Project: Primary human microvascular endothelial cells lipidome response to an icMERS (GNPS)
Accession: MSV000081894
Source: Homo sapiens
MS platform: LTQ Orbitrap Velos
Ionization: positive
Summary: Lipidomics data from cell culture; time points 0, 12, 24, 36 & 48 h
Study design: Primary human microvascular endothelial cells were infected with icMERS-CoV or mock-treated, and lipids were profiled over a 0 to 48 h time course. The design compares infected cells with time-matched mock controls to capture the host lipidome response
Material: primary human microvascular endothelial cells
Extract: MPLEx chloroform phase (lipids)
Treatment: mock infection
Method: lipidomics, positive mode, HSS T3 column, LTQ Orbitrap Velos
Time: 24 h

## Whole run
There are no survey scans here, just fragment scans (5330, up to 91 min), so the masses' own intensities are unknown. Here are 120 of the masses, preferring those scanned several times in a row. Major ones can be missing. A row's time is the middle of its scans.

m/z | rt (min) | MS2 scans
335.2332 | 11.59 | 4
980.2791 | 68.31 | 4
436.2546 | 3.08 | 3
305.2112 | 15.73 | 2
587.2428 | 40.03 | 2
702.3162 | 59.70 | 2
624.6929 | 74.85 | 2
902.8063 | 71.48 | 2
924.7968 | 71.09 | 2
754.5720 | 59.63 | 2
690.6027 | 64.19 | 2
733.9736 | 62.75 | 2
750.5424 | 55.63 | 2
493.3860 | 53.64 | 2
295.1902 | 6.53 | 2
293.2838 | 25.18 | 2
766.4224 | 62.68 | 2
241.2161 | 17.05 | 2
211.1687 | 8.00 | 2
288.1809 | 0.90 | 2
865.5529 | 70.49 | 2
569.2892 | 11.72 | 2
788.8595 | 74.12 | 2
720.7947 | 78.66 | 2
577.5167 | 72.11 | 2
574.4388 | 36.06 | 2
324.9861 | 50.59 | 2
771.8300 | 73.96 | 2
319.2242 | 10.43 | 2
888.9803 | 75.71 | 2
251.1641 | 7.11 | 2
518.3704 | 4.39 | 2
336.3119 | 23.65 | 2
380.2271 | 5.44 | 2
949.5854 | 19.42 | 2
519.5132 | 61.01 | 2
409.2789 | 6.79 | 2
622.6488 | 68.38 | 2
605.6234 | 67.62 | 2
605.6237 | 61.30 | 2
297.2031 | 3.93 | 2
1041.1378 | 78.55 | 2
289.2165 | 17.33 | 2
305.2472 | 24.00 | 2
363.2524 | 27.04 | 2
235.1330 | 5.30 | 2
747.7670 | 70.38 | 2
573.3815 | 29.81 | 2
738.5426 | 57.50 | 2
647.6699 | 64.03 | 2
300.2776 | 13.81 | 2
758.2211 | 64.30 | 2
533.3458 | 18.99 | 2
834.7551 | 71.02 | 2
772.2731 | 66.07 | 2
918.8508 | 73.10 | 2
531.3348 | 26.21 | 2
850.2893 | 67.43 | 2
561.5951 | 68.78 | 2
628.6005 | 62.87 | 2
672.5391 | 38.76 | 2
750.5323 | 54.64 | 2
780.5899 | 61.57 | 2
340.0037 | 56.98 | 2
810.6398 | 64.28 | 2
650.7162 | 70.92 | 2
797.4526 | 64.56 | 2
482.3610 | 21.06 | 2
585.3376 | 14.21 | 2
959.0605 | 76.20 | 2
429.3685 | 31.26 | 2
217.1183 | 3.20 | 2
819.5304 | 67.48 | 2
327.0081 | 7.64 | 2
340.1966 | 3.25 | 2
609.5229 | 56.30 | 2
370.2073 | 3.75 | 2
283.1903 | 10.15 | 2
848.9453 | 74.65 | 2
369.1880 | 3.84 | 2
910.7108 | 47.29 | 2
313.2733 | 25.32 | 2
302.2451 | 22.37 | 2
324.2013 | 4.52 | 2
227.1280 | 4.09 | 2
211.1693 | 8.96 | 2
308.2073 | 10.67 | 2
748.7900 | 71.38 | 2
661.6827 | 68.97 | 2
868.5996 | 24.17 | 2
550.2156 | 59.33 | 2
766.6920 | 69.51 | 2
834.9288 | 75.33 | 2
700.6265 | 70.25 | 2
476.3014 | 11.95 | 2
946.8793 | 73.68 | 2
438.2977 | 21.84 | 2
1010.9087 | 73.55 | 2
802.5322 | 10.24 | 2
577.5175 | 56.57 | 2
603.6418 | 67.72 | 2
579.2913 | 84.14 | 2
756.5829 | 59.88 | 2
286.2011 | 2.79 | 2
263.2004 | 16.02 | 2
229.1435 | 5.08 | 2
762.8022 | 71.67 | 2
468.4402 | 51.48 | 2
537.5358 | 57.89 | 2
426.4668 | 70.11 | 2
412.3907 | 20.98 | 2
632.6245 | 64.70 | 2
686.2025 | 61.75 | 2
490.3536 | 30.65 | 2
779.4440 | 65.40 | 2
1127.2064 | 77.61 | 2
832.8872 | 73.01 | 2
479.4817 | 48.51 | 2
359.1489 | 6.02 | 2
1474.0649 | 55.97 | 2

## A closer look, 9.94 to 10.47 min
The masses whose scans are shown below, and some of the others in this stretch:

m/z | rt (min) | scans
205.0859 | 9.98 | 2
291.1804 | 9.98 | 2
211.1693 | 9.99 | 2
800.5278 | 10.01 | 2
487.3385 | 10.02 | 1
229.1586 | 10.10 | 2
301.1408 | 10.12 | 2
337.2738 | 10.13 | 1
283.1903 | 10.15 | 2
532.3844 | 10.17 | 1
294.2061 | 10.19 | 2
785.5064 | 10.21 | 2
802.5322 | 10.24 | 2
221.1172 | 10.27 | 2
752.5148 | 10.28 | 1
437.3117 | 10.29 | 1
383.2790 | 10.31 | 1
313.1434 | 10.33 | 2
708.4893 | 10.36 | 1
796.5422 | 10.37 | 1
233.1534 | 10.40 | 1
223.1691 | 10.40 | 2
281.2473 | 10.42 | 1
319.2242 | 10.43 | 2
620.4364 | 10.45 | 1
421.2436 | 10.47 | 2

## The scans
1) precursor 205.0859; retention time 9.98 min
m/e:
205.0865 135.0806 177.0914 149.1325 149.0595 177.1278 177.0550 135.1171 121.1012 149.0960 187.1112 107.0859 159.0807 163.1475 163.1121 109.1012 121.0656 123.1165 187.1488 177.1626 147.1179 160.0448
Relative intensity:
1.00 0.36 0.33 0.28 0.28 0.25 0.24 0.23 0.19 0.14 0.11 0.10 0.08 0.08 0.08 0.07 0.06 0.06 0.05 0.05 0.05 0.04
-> Best ion formula, uncertain: C12H13O3+.
Peaks: 205.0865 = C12H13O3+ precursor; 177.0914 = C11H13O2+ loss of CO; 177.0550 = C10H9O3+ loss of C2H4; 159.0807 = C11H11O+ loss of CH2O2; 149.0960 = C10H13O+ loss of C2O2; 149.0595 = C9H9O2+ loss of C3H4O; 135.0806 = C9H11O+ loss of C3H2O2; 121.1012 = C9H13+ loss of C3O3; 121.0656 = C8H9O+ loss of C4H4O2; 107.0859 = C8H11+ loss of C4H2O3

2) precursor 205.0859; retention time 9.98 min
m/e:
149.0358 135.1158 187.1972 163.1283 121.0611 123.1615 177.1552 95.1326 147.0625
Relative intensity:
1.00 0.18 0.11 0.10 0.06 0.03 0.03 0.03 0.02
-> The ion is C12H13O3+. A better scan would help confirm this. Much of the strong signal is not assigned to this ion.

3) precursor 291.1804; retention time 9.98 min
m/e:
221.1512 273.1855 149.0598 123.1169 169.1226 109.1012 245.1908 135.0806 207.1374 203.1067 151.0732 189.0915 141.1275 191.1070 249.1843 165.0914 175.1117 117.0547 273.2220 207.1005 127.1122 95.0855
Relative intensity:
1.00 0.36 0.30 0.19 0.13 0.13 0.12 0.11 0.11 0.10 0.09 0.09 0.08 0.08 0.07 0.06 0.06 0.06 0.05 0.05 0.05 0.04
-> Fragments with one fitting formula: 169.1226 C10H17O2+, 141.1275 C9H17O+, 123.1169 C9H15+, 117.0547 C5H9O3+, 109.1012 C8H13+.

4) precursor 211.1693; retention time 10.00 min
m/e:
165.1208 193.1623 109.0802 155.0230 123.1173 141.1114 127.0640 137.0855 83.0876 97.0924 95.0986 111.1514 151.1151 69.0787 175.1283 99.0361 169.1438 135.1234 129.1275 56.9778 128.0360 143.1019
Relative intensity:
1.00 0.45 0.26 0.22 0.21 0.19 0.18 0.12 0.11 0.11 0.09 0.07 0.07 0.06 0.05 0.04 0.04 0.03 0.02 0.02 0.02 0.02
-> Best ion formula, uncertain: C13H23O2+. Much of the strong signal is not assigned to this ion.

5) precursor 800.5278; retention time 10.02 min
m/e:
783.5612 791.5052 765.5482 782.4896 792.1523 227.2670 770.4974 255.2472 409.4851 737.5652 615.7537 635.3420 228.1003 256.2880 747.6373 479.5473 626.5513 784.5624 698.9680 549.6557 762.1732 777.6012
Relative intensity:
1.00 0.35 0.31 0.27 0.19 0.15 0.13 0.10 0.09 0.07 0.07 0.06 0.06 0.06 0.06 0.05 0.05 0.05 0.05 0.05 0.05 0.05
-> Best ion formula, uncertain: C42H70N7O8+. This ion alone may not settle the call. Much of the strong signal is not assigned to this ion.

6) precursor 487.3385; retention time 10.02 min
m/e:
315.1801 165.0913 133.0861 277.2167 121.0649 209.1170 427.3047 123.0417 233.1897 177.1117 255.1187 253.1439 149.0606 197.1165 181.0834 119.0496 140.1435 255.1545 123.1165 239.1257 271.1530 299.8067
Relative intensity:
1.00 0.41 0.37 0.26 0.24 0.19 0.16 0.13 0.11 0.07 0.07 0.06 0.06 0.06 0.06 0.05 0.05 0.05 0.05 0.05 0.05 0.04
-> Fragments with one fitting formula: 165.0913 C10H13O2+, 140.1435 C9H18N+, 133.0861 C6H13O3+, 123.1165 C9H15+, 121.0649 C8H9O+. Often a marker: 133.0861 (polyethylene glycol unit); isomers are possible. Formula candidates: C25H47N2O7+, score 0.10.

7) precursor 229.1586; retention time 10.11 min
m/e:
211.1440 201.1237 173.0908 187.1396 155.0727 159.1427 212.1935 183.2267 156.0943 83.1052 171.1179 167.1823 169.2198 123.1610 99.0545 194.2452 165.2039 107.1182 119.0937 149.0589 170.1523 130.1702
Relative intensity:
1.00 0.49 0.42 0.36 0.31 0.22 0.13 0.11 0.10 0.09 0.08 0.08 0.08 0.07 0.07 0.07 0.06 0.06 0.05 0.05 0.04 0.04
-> The ion is C16H21O+. A better scan would help confirm this. Much of the strong signal is not assigned to this ion.

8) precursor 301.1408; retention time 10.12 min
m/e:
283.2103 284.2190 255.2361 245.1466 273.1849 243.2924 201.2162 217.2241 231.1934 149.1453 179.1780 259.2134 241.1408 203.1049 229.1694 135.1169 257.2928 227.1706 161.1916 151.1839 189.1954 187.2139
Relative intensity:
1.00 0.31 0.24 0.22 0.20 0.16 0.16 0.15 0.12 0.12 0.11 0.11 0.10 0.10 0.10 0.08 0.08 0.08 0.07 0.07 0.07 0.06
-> Best ion formula, uncertain: C16H22NaO4+. Much of the strong signal is not assigned to this ion.

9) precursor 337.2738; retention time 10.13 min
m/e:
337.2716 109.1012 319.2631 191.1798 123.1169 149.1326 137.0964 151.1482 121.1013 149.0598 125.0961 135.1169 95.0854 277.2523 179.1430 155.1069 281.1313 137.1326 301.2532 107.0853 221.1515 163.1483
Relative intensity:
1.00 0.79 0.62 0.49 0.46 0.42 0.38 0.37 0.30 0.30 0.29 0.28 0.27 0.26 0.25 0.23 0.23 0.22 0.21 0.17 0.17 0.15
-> The ion is C21H37O3+.
Peaks: 337.2716 = C21H37O3+ precursor; 319.2631 = C21H35O2+ loss of H2O; 301.2532 = C21H33O+ loss of 2 H2O; 277.2523 = C19H33O+ loss of C2H4O2; 191.1798 = C14H23+ loss of C7H14O3; 179.1430 = C12H19O+ loss of C9H18O2; 163.1483 = C12H19+ loss of C9H18O3; 155.1069 = C9H15O2+ loss of C12H22O; 151.1482 = C11H19+ loss of C10H18O3; 149.1326 = C11H17+ loss of C10H20O3; 149.0598 = C9H9O2+; 137.1326 = C10H17+; 137.0964 = C9H13O+; 135.1169 = C10H15+; 125.0961 = C8H13O+; 123.1169 = C9H15+; 121.1013 = C9H13+; 109.1012 = C8H13+; 107.0853 = C8H11+; 95.0854 = C7H11+

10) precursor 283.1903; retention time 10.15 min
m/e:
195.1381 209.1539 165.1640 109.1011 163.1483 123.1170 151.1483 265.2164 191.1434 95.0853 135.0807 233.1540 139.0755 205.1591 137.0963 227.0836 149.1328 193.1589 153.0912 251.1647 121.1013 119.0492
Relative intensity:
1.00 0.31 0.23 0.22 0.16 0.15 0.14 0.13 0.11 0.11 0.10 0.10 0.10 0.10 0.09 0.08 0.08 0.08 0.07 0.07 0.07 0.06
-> Ion C16H27O4+, likely [M+H]+ of C16H26O4; structure open.
Peaks: 251.1647 = C15H23O3+ loss of CH4O; 233.1540 = C15H21O2+; 209.1539 = C13H21O2+ loss of C3H6O2; 205.1591 = C14H21O+ loss of C2H6O3; 195.1381 = C12H19O2+ loss of C4H8O2; 193.1589 = C13H21O+ loss of C3H6O3; 191.1434 = C13H19O+ loss of C3H8O3; 165.1640 = C12H21+ loss of C4H6O4; 163.1483 = C12H19+ loss of C4H8O4; 153.0912 = C9H13O2+ loss of C7H14O2; 151.1483 = C11H19+ loss of C5H8O4; 149.1328 = C11H17+ loss of C5H10O4; 139.0755 = C8H11O2+ loss of C8H16O2; 137.0963 = C9H13O+ loss of C7H14O3; 135.0807 = C9H11O+ loss of C7H16O3; 123.1170 = C9H15+ loss of C7H12O4; 121.1013 = C9H13+ loss of C7H14O4; 119.0492 = C8H7O+; 109.1011 = C8H13+ loss of C8H14O4; 95.0853 = C7H11+ loss of C9H16O4

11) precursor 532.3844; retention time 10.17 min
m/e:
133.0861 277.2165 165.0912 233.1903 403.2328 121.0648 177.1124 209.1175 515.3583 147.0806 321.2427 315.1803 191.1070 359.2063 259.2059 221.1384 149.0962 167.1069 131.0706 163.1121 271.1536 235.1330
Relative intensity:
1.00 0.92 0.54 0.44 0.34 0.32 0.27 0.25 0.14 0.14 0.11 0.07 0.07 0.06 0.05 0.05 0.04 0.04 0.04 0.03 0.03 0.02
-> [M+NH4]+ of C28H50O8, probably CC(C)(C)CC(C)(C)c1ccc(OCCOCCOCCOCCOCCOCCOCCO)cc1.
Possible structures for C28H50O8 [M+NH4]+ (probability): CC(C)(C)CC(C)(C)c1ccc(OCCOCCOCCOCCOCCOCCOCCO)cc1 (74%); something else (26%)
Peaks: 515.3583 = C28H51O8+ loss of NH3; 403.2328 = C20H35O8+ (piece *c1ccc(OCCOCCOCCOCCOCCOCCOCCO)cc1); 359.2063 = C18H31O7+ loss of C10H23NO; 315.1803 = C16H27O6+; 277.2165 = C18H29O2+ (piece *CCOCCOc1ccc(C(C)(C)CC(C)(C)C)cc1); 259.2059 = C18H27O+; 233.1903 = C16H25O+ (piece *CCOc1ccc(C(C)(C)CC(C)(C)C)cc1); 209.1175 = C12H17O3+; 191.1070 = C12H15O2+; 165.0912 = C10H13O2+; 147.0806 = C10H11O+; 121.0648 = C8H9O+

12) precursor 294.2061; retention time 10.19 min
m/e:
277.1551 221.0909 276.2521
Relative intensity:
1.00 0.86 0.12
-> The ion is C17H28NO3+. Much of the strong signal is not assigned to this ion.

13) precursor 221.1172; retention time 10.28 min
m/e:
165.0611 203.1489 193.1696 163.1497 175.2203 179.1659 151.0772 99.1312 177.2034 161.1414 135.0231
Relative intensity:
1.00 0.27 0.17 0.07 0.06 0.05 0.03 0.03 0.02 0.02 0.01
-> The ion is C13H17O3+. A better scan would help confirm this. Much of the strong signal is not assigned to this ion.

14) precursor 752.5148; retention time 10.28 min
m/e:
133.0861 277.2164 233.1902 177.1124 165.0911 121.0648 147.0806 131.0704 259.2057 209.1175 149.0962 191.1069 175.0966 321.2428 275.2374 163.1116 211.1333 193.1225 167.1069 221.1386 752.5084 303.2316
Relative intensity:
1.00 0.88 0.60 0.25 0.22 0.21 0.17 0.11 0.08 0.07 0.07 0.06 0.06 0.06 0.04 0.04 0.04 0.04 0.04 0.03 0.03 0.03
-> [M+NH4]+ of C38H70O13; a weak lead is CC(C)(C)CC(C)(C)c1ccc(OCCOCCOCCOCCOCCOCCOCCOCCOCCOCCOCCOCCO)cc1 or something close to it.
Possible structures for C38H70O13 [M+NH4]+ (probability): CC(C)(C)CC(C)(C)c1ccc(OCCOCCOCCOCCOCCOCCOCCOCCOCCOCCOCCOCCO)cc1 (25%); CCCCCCCCc1ccc(OCCOCCOCCOCCOCCOCCOCCOCCOCCOCCOCCOCCO)cc1 (17%); something else (58%)
Peaks: 752.5084 = C38H74NO13+ precursor; 321.2428 = C20H33O3+; 277.2164 = C18H29O2+; 275.2374 = C19H31O+; 259.2057 = C18H27O+; 233.1902 = C16H25O+; 209.1175 = C12H17O3+; 191.1069 = C12H15O2+; 177.1124 = C8H17O4+; 175.0966 = C8H15O4+; 165.0911 = C10H13O2+; 163.1116 = C11H15O+; 149.0962 = C10H13O+; 147.0806 = C10H11O+; 133.0861 = C6H13O3+; 131.0704 = C6H11O3+; 121.0648 = C8H9O+

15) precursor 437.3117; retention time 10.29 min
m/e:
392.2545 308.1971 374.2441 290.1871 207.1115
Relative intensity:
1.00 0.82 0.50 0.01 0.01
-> Best ion formula, uncertain: C23H41N4O4+.
Peaks: 392.2545 = C21H34N3O4+ loss of C2H7N; 374.2441 = C21H32N3O3+; 308.1971 = C16H26N3O3+ loss of C7H15NO

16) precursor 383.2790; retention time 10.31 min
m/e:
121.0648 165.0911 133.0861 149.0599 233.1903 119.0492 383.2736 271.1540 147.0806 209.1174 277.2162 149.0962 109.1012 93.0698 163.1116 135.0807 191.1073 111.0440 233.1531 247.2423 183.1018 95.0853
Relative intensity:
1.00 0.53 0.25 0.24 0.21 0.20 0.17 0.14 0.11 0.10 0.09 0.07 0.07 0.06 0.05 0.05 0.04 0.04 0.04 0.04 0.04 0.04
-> The ion is C22H39O5+.
Peaks: 277.2162 = C18H29O2+ loss of C4H10O3; 271.1540 = C14H23O5+ loss of C8H16; 247.2423 = C18H31+ loss of C4H8O5; 233.1903 = C16H25O+ loss of C6H14O4; 209.1174 = C12H17O3+ loss of C10H22O2; 191.1073 = C12H15O2+; 165.0911 = C10H13O2+; 163.1116 = C11H15O+; 149.0962 = C10H13O+; 149.0599 = C9H9O2+; 147.0806 = C10H11O+; 135.0807 = C9H11O+; 121.0648 = C8H9O+; 119.0492 = C8H7O+; 111.0440 = C6H7O2+; 109.1012 = C8H13+; 93.0698 = C7H9+

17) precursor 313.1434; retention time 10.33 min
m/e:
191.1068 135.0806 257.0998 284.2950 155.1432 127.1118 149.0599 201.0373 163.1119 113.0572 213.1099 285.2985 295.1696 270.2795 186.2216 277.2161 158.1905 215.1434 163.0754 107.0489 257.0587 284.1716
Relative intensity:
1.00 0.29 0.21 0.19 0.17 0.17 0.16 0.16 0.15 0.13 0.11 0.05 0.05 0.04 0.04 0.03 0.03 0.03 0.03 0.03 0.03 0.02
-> Ion C19H21O4+, likely [M+H]+ of C19H20O4; structure open.
Peaks: 191.1068 = C12H15O2+ loss of C7H6O2; 163.1119 = C11H15O+ loss of C8H6O3; 149.0599 = C9H9O2+ loss of C10H12O2; 135.0806 = C9H11O+ loss of C10H10O3; 127.1118 = C8H15O+ loss of C11H6O3

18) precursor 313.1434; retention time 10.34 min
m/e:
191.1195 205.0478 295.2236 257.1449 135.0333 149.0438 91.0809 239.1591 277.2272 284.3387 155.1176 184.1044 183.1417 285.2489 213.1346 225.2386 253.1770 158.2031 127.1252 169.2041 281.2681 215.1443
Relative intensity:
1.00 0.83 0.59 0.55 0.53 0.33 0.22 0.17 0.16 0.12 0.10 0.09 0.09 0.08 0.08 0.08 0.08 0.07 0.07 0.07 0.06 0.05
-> The ion is C19H21O4+. A better scan would help confirm this. Much of the strong signal is not assigned to this ion.

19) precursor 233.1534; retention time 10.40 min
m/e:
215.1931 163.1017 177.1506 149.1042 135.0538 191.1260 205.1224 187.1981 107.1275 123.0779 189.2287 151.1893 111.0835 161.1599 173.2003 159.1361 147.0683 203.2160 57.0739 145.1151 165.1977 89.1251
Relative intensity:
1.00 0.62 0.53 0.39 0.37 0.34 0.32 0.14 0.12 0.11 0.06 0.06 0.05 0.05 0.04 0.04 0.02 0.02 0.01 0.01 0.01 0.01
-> The ion is C15H21O2+. A better scan would help confirm this. Much of the strong signal is not assigned to this ion.

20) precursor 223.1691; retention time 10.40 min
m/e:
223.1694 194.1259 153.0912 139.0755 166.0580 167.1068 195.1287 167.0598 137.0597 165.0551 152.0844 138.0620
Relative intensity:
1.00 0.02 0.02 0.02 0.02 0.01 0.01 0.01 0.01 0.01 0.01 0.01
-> Ion C14H23O2+, likely [M+H]+ of C14H22O2; structure open.

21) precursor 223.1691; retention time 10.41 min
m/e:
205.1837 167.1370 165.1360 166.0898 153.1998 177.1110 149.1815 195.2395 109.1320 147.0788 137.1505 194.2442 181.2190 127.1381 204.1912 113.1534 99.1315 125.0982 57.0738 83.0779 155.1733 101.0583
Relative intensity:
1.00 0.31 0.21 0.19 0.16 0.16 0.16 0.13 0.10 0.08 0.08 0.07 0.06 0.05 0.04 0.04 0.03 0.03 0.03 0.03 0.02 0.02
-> Best ion formula, uncertain: C14H23O2+. A better scan would help confirm this. Much of the strong signal is not assigned to this ion.

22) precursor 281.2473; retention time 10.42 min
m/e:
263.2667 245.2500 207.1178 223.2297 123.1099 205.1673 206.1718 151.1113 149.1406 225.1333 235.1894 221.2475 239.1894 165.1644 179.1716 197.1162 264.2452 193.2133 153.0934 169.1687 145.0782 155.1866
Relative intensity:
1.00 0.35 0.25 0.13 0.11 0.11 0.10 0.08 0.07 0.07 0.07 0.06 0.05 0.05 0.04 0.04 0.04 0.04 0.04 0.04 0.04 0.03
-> Best ion formula, uncertain: C18H33O2+. Much of the strong signal is not assigned to this ion.

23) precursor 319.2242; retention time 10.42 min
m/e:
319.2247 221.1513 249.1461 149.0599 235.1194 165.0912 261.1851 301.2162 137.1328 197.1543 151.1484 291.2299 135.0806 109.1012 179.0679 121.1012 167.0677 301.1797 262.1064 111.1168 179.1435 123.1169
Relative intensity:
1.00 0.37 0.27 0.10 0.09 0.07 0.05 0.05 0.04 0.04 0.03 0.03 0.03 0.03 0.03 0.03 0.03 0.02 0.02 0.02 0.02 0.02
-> Best ion formula, uncertain: C18H32NaO3+. This ion alone may not settle the call.
Peaks: 319.2247 = C18H32NaO3+ precursor; 291.2299 = C17H32NaO2+ loss of CO; 249.1461 = C13H22NaO3+ loss of C5H10; 221.1513 = C12H22NaO2+ loss of C6H10O; 197.1543 = C12H21O2+ loss of C6H11NaO; 179.1435 = C12H19O+ loss of C6H13NaO2; 179.0679 = C8H12NaO3+ loss of C10H20; 167.0677 = C7H12NaO3+ loss of C11H20; 165.0912 = C10H13O2+; 151.1484 = C11H19+ loss of C7H13NaO3; 137.1328 = C10H17+ loss of C8H15NaO3; 135.0806 = C9H11O+; 123.1169 = C9H15+ loss of C9H17NaO3; 121.1012 = C9H13+ loss of C9H19NaO3; 111.1168 = C8H15+; 109.1012 = C8H13+

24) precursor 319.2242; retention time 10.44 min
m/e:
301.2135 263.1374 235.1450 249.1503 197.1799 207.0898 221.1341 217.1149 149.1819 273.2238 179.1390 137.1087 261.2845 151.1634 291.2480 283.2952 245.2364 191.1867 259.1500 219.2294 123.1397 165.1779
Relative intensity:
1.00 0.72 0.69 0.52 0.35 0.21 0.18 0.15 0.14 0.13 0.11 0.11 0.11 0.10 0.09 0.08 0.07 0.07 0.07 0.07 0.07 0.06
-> The ion is C18H32NaO3+. This ion alone may not settle the call. Much of the strong signal is not assigned to this ion.

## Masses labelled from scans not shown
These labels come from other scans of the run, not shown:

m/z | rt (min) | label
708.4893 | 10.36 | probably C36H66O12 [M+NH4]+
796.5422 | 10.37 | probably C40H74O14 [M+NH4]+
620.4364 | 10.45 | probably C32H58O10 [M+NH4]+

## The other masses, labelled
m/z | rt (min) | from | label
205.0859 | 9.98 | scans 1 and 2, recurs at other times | tentatively C12H13O3+ (perhaps background, or a peak's tail)
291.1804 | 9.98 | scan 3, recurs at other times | unlabelled (perhaps background, or a peak's tail)
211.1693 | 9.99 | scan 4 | tentatively C13H23O2+ (the spectrum may be mixed)
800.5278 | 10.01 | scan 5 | tentatively C42H70N7O8+ (the spectrum may be mixed)
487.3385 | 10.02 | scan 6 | unlabelled
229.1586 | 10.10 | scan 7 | probably C16H21O+ (the spectrum may be mixed)
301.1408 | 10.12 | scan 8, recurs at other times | tentatively C16H22NaO4+ (the spectrum may be mixed) (perhaps background, or a peak's tail)
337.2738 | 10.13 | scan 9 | C21H37O3+
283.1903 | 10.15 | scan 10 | probably C16H26O4 [M+H]+
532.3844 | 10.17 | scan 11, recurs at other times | likely CC(C)(C)CC(C)(C)c1ccc(OCCOCCOCCOCCOCCOCCOCCO)cc1, C28H50O8 [M+NH4]+, usually a lab contaminant (perhaps background, or a peak's tail)
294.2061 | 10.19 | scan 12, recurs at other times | probably C17H28NO3+ (the spectrum may be mixed) (perhaps background, or a peak's tail)
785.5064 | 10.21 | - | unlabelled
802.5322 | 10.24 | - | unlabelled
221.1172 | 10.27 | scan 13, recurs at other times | probably C13H17O3+ (the spectrum may be mixed) (perhaps background, or a peak's tail)
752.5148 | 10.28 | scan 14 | tentatively CC(C)(C)CC(C)(C)c1ccc(OCCOCCOCCOCCOCCOCCOCCOCCOCCOCCOCCOCCO)cc1 or an isomer, C38H70O13 [M+NH4]+, usually a lab contaminant
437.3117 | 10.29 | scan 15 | tentatively C23H41N4O4+
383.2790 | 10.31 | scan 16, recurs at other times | C22H39O5+ (perhaps background, or a peak's tail)
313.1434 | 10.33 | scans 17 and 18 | probably C19H20O4 [M+H]+
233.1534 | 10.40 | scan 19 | probably C15H21O2+ (the spectrum may be mixed)
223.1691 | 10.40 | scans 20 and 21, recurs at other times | probably C14H22O2 [M+H]+ (perhaps background, or a peak's tail)
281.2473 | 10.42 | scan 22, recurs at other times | tentatively C18H33O2+ (the spectrum may be mixed) (perhaps background, or a peak's tail)
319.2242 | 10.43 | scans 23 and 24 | tentatively C18H32NaO3+
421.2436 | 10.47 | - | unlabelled